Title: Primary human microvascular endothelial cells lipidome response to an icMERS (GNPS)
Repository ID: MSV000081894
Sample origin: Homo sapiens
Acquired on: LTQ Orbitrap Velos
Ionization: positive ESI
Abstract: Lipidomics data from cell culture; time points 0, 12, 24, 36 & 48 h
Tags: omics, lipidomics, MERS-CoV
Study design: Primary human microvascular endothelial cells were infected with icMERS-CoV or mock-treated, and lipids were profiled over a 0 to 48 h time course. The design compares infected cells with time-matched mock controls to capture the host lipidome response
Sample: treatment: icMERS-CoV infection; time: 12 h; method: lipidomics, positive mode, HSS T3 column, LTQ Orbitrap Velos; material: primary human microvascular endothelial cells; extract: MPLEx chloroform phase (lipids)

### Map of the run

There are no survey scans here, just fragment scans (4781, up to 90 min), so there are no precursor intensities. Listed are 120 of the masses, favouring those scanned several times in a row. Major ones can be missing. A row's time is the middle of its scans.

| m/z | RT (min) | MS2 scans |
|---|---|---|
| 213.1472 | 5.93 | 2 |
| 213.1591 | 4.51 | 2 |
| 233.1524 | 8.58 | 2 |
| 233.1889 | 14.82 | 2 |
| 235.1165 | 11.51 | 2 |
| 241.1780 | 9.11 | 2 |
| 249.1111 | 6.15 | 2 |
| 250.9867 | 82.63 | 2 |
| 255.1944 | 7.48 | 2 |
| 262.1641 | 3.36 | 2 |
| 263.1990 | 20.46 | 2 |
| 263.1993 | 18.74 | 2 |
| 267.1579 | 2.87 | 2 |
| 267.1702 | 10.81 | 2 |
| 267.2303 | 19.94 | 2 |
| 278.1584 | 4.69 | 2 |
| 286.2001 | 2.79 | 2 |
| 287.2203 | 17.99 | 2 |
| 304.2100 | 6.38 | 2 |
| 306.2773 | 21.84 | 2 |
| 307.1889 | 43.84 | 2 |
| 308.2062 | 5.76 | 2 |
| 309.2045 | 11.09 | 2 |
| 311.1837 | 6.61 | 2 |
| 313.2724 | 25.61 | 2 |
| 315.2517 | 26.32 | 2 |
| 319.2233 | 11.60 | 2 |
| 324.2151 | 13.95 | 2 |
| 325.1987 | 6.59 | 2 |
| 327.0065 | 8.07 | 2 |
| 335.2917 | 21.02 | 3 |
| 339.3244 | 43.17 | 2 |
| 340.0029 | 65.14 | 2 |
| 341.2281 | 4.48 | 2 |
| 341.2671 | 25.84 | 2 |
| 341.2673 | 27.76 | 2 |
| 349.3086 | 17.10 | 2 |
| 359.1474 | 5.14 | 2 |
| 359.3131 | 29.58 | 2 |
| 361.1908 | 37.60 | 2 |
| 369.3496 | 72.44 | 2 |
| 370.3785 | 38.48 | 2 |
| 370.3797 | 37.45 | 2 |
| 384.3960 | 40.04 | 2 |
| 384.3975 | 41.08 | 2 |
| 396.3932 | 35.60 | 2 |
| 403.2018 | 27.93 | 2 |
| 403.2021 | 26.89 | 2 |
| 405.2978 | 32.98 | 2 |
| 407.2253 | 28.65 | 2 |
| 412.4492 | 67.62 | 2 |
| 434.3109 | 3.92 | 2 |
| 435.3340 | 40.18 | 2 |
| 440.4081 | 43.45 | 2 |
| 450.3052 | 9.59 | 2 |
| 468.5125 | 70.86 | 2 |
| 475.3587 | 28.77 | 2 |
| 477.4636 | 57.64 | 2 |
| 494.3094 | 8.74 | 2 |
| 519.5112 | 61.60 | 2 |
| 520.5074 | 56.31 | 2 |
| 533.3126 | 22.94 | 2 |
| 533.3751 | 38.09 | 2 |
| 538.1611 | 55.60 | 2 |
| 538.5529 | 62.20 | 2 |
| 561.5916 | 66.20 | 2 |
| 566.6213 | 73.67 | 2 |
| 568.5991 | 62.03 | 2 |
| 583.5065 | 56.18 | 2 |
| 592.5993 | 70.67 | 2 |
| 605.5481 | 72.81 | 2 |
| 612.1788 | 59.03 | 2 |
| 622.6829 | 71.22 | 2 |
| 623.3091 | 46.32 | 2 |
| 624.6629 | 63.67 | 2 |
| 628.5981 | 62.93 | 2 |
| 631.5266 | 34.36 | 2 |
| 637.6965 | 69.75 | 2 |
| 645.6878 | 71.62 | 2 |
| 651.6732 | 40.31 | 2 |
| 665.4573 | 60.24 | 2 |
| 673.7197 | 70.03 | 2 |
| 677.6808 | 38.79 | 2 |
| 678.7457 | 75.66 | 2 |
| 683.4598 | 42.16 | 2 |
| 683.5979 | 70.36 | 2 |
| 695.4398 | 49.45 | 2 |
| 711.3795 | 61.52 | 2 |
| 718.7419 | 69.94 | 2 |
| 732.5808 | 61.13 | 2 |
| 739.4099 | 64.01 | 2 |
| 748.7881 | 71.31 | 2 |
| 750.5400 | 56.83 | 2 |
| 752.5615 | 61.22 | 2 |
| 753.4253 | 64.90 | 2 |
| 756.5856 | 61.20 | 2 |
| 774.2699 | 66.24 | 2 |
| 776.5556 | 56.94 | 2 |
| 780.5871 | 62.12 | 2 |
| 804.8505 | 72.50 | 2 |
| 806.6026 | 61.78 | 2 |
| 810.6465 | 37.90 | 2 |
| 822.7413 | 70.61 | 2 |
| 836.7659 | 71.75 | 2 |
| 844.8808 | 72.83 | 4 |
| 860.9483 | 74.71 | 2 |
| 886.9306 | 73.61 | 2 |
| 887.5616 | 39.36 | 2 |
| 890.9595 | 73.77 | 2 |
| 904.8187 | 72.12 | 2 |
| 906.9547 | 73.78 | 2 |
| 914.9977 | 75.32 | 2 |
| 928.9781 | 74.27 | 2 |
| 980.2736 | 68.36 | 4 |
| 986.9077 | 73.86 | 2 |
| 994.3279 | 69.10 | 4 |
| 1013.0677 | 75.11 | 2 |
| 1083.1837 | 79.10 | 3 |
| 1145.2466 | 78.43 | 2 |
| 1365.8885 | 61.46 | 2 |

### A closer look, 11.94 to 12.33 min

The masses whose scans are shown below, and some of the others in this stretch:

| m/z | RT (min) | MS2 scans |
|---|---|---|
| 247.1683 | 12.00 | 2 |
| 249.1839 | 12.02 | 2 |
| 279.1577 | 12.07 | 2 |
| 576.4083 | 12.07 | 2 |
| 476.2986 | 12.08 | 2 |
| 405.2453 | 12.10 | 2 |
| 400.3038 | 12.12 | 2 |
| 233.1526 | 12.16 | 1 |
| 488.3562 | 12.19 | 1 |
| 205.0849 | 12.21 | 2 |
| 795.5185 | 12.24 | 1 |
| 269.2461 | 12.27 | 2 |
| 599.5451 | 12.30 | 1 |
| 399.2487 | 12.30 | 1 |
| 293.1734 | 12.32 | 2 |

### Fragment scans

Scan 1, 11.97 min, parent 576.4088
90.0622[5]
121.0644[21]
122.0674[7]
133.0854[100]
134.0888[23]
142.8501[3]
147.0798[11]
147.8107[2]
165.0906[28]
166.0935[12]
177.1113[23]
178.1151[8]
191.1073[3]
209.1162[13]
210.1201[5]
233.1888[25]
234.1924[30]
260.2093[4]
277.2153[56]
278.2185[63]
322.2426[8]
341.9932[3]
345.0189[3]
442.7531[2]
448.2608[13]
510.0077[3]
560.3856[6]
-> Tentatively Anapoe-X-114, CC(C)(C)CC(C)(C)c1ccc(OCCOCCOCCOCCOCCOCCOCCOCCO)cc1 or a related isomer (C30H54O9, [M+NH4]+). (p = 0.52).
Structure candidates for C30H54O9 [M+NH4]+, most likely first:
  Anapoe-X-114, CC(C)(C)CC(C)(C)c1ccc(OCCOCCOCCOCCOCCOCCOCCOCCO)cc1: 0.47
  CCCCCCCCc1ccc(OCCOCCOCCOCCOCCOCCOCCOCCO)cc1: 0.08
  not listed: 0.45
Assigned peaks:
  121.0644 = C8H9O+
  133.0854 = C6H13O3+
  147.0798 = C10H11O+
  165.0906 = C10H13O2+
  177.1113 = C8H17O4+
  209.1162 = C12H17O3+
  233.1888 = C16H25O+
  277.2153 = C18H29O2+

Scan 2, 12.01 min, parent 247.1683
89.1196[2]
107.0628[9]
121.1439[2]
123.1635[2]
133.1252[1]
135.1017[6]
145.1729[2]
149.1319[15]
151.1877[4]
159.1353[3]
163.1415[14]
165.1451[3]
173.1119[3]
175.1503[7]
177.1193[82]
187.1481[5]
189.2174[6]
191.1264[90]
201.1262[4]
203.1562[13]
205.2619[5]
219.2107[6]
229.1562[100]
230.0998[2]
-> The ion is C16H23O2+. A better scan would help confirm this. Much of the strong signal is not assigned to this ion.

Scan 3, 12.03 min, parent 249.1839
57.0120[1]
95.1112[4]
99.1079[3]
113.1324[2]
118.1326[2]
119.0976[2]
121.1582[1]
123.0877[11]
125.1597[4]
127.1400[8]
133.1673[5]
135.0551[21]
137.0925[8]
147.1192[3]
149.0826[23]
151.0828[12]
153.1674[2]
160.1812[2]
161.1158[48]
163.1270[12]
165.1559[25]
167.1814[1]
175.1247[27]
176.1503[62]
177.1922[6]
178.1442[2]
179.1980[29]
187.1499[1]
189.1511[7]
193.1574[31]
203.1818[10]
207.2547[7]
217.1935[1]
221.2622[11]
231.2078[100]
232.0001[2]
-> Ion formula probably C16H25O2+. A better scan would help confirm this. Much of the strong signal is not assigned to this ion.

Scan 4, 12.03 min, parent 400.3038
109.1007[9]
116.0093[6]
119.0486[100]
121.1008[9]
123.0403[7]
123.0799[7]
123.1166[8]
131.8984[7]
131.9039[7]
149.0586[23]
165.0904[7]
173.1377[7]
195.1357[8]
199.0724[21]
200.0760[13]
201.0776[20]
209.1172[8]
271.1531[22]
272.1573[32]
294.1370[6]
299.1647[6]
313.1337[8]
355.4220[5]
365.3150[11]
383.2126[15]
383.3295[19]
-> Tentatively Triton X-45(n=4), CC(C)(C)CC(C)(C)c1ccc(OCCOCCOCCOCCO)cc1 (C22H38O5, [M+NH4]+). (p = 0.59). Class: Benzene and substituted derivatives. A better scan would help confirm this.
Structure candidates for C22H38O5 [M+NH4]+, most likely first:
  Triton X-45(n=4), CC(C)(C)CC(C)(C)c1ccc(OCCOCCOCCOCCO)cc1: 0.59
  CCCCCC(C)(C)c1ccc(OCCOCCOCCOCCO)cc1: 0.03
  not listed: 0.38
Assigned peaks:
  109.1007 = C8H13+
  119.0486 = C8H7O+
  121.1008 = C9H13+
  123.0799 = C8H11O+
  123.1166 = C9H15+
  149.0586 = C9H9O2+
  165.0904 = C10H13O2+
  209.1172 = C12H17O3+
  271.1531 = C14H23O5+

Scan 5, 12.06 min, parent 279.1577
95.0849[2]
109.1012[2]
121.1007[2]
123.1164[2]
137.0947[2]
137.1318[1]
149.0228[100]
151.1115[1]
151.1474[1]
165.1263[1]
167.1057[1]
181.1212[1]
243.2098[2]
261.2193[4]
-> C16H23O4+; most likely C16H22O4 as [M+H]+. No structure assigned. (p = 0.99). Class: Benzene and substituted derivatives.
Assigned peaks:
  149.0228 = C8H5O3+

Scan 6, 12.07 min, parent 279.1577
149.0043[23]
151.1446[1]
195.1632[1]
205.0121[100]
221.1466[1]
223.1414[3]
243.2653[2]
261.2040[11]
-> The ion is C16H23O4+. A better scan would help confirm this. Much of the strong signal is not assigned to this ion.

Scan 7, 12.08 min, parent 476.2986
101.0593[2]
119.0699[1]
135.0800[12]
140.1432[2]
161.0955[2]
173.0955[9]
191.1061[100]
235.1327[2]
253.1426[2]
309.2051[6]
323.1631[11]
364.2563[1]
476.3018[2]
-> Likely CCCCOCCOCC(O)COc1ccc(C(C)(C)c2ccc(OCC3CO3)cc2)cc1 (C27H38O6, [M+NH4]+). (p = 0.78). Class: Benzene and substituted derivatives.
Structure candidates for C27H38O6 [M+NH4]+, most likely first:
  CCCCOCCOCC(O)COc1ccc(C(C)(C)c2ccc(OCC3CO3)cc2)cc1: 0.78
  not listed: 0.22
Assigned peaks:
  135.0800 = C9H11O+
  173.0955 = C12H13O+
  191.1061 = C12H15O2+
  309.2051 = C18H29O4+
  476.3018 = C27H42NO6+ (precursor)

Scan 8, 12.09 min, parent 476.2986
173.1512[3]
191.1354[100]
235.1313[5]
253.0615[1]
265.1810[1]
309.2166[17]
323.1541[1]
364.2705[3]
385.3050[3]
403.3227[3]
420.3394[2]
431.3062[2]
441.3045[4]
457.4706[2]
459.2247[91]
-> The ion is C27H42NO6+. A better scan would help confirm this. Much of the strong signal is not assigned to this ion.

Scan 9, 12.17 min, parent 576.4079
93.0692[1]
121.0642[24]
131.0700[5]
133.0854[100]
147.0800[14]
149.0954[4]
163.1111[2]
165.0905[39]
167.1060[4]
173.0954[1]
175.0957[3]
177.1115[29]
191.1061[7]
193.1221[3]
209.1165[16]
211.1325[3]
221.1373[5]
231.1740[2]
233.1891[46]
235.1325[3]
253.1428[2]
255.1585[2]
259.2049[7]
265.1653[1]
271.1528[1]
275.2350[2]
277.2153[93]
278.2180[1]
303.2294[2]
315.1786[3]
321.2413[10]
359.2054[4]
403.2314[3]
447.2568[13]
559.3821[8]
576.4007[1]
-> Tentatively Anapoe-X-114, CC(C)(C)CC(C)(C)c1ccc(OCCOCCOCCOCCOCCOCCOCCOCCO)cc1 (C30H54O9, [M+NH4]+). (p = 0.61). Class: Benzene and substituted derivatives.
Structure candidates for C30H54O9 [M+NH4]+, most likely first:
  Anapoe-X-114, CC(C)(C)CC(C)(C)c1ccc(OCCOCCOCCOCCOCCOCCOCCOCCO)cc1: 0.61
  not listed: 0.39
Assigned peaks:
  121.0642 = C8H9O+
  131.0700 = C6H11O3+
  133.0854 = C6H13O3+
  147.0800 = C10H11O+
  165.0905 = C10H13O2+
  177.1115 = C8H17O4+
  191.1061 = C12H15O2+
  209.1165 = C12H17O3+
  221.1373 = C10H21O5+
  233.1891 = C16H25O+
  259.2049 = C18H27O+
  277.2153 = C18H29O2+
  447.2568 = C22H39O9+
  559.3821 = C30H55O9+

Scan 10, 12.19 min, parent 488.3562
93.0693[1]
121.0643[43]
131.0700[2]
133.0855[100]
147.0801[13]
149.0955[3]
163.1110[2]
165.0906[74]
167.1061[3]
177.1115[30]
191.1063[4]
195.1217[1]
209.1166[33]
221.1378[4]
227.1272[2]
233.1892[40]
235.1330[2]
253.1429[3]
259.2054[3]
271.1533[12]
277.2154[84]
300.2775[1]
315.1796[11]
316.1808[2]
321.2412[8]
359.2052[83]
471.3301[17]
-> Likely CC(C)(C)CC(C)(C)c1ccc(OCCOCCOCCOCCOCCOCCO)cc1 (C26H46O7, [M+NH4]+). (p = 0.73). Class: Benzene and substituted derivatives.
Structure candidates for C26H46O7 [M+NH4]+, most likely first:
  CC(C)(C)CC(C)(C)c1ccc(OCCOCCOCCOCCOCCOCCO)cc1: 0.73
  not listed: 0.27
Assigned peaks:
  121.0643 = C8H9O+
  147.0801 = C10H11O+
  165.0906 = C10H13O2+
  191.1063 = C12H15O2+
  209.1166 = C12H17O3+
  233.1892 = C16H25O+
  271.1533 = C14H23O5+
  315.1796 = C16H27O6+
  359.2052 = C18H31O7+
  471.3301 = C26H47O7+

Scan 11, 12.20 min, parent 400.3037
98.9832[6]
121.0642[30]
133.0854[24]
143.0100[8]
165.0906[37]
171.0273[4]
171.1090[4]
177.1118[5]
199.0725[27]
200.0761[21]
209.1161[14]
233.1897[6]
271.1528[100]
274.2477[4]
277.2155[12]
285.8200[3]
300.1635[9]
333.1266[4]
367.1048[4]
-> Tentatively Triton X-45(n=4), CC(C)(C)CC(C)(C)c1ccc(OCCOCCOCCOCCO)cc1 (C22H38O5, [M+NH4]+). (p = 0.70). Class: Benzene and substituted derivatives.
Structure candidates for C22H38O5 [M+NH4]+, most likely first:
  Triton X-45(n=4), CC(C)(C)CC(C)(C)c1ccc(OCCOCCOCCOCCO)cc1: 0.70
  not listed: 0.30
Assigned peaks:
  121.0642 = C8H9O+
  165.0906 = C10H13O2+
  209.1161 = C12H17O3+
  271.1528 = C14H23O5+

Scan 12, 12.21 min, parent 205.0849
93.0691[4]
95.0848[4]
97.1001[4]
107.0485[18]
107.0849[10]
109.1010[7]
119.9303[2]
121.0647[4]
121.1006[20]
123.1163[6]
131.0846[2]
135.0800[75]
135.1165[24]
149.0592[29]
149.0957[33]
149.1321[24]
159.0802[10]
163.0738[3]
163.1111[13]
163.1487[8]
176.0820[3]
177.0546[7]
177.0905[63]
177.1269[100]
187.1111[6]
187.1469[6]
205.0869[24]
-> Ion formula probably C12H13O3+. (p = 0.71).
Assigned peaks:
  107.0485 = C7H7O+
  107.0849 = C8H11+
  121.0647 = C8H9O+
  121.1006 = C9H13+
  135.0800 = C9H11O+
  149.0592 = C9H9O2+
  149.0957 = C10H13O+
  159.0802 = C11H11O+
  177.0546 = C10H9O3+
  177.0905 = C11H13O2+
  205.0869 = C12H13O3+ (precursor)

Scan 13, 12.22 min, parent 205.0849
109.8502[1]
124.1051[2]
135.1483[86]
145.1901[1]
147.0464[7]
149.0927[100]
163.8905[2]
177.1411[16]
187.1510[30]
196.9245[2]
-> Ion formula probably C12H13O3+. A better scan would help confirm this. Much of the strong signal is not assigned to this ion.

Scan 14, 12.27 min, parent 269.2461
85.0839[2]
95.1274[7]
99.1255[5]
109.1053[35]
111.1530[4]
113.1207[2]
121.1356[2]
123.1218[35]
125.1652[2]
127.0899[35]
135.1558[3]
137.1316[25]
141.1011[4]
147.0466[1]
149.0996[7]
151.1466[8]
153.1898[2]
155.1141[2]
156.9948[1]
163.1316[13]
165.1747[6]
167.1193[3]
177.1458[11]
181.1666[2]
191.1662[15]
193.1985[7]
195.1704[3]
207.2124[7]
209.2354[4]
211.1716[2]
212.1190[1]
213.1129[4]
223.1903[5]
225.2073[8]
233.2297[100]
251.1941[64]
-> Ion formula probably C17H33O2+. Much of the strong signal is not assigned to this ion.

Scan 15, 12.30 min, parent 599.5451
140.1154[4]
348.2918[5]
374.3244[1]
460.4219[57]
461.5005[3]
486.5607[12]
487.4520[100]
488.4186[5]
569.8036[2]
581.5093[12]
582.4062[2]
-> The ion is C35H67N8+. A better scan would help confirm this.

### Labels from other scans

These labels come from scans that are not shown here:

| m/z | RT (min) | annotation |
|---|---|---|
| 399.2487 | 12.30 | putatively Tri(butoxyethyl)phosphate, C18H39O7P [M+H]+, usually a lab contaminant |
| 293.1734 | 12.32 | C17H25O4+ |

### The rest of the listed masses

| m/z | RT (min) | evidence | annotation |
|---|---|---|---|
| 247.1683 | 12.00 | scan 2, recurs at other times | probably C16H23O2+ (the spectrum may be mixed) (perhaps background, or a peak's tail) |
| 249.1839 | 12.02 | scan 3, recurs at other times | tentatively C16H25O2+ (the spectrum may be mixed) (perhaps background, or a peak's tail) |
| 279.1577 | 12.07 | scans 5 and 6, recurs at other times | probably C16H22O4 [M+H]+ (perhaps background, or a peak's tail) |
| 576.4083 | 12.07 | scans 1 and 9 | tentatively Anapoe-X-114 or an isomer, C30H54O9 [M+NH4]+, usually a lab contaminant |
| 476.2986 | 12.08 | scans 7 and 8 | likely CCCCOCCOCC(O)COc1ccc(C(C)(C)c2ccc(OCC3CO3)cc2)cc1, C27H38O6 [M+NH4]+, usually a lab contaminant |
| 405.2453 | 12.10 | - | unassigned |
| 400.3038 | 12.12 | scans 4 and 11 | tentatively Triton X-45(n=4), C22H38O5 [M+NH4]+, usually a lab contaminant |
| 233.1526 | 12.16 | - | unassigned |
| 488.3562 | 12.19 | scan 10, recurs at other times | likely CC(C)(C)CC(C)(C)c1ccc(OCCOCCOCCOCCOCCOCCO)cc1, C26H46O7 [M+NH4]+, usually a lab contaminant (perhaps background, or a peak's tail) |
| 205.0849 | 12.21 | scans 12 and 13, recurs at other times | tentatively C12H13O3+ (perhaps background, or a peak's tail) |
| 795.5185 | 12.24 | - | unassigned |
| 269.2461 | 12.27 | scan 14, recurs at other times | tentatively C17H33O2+ (the spectrum may be mixed) (perhaps background, or a peak's tail) |
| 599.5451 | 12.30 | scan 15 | probably C35H67N8+ |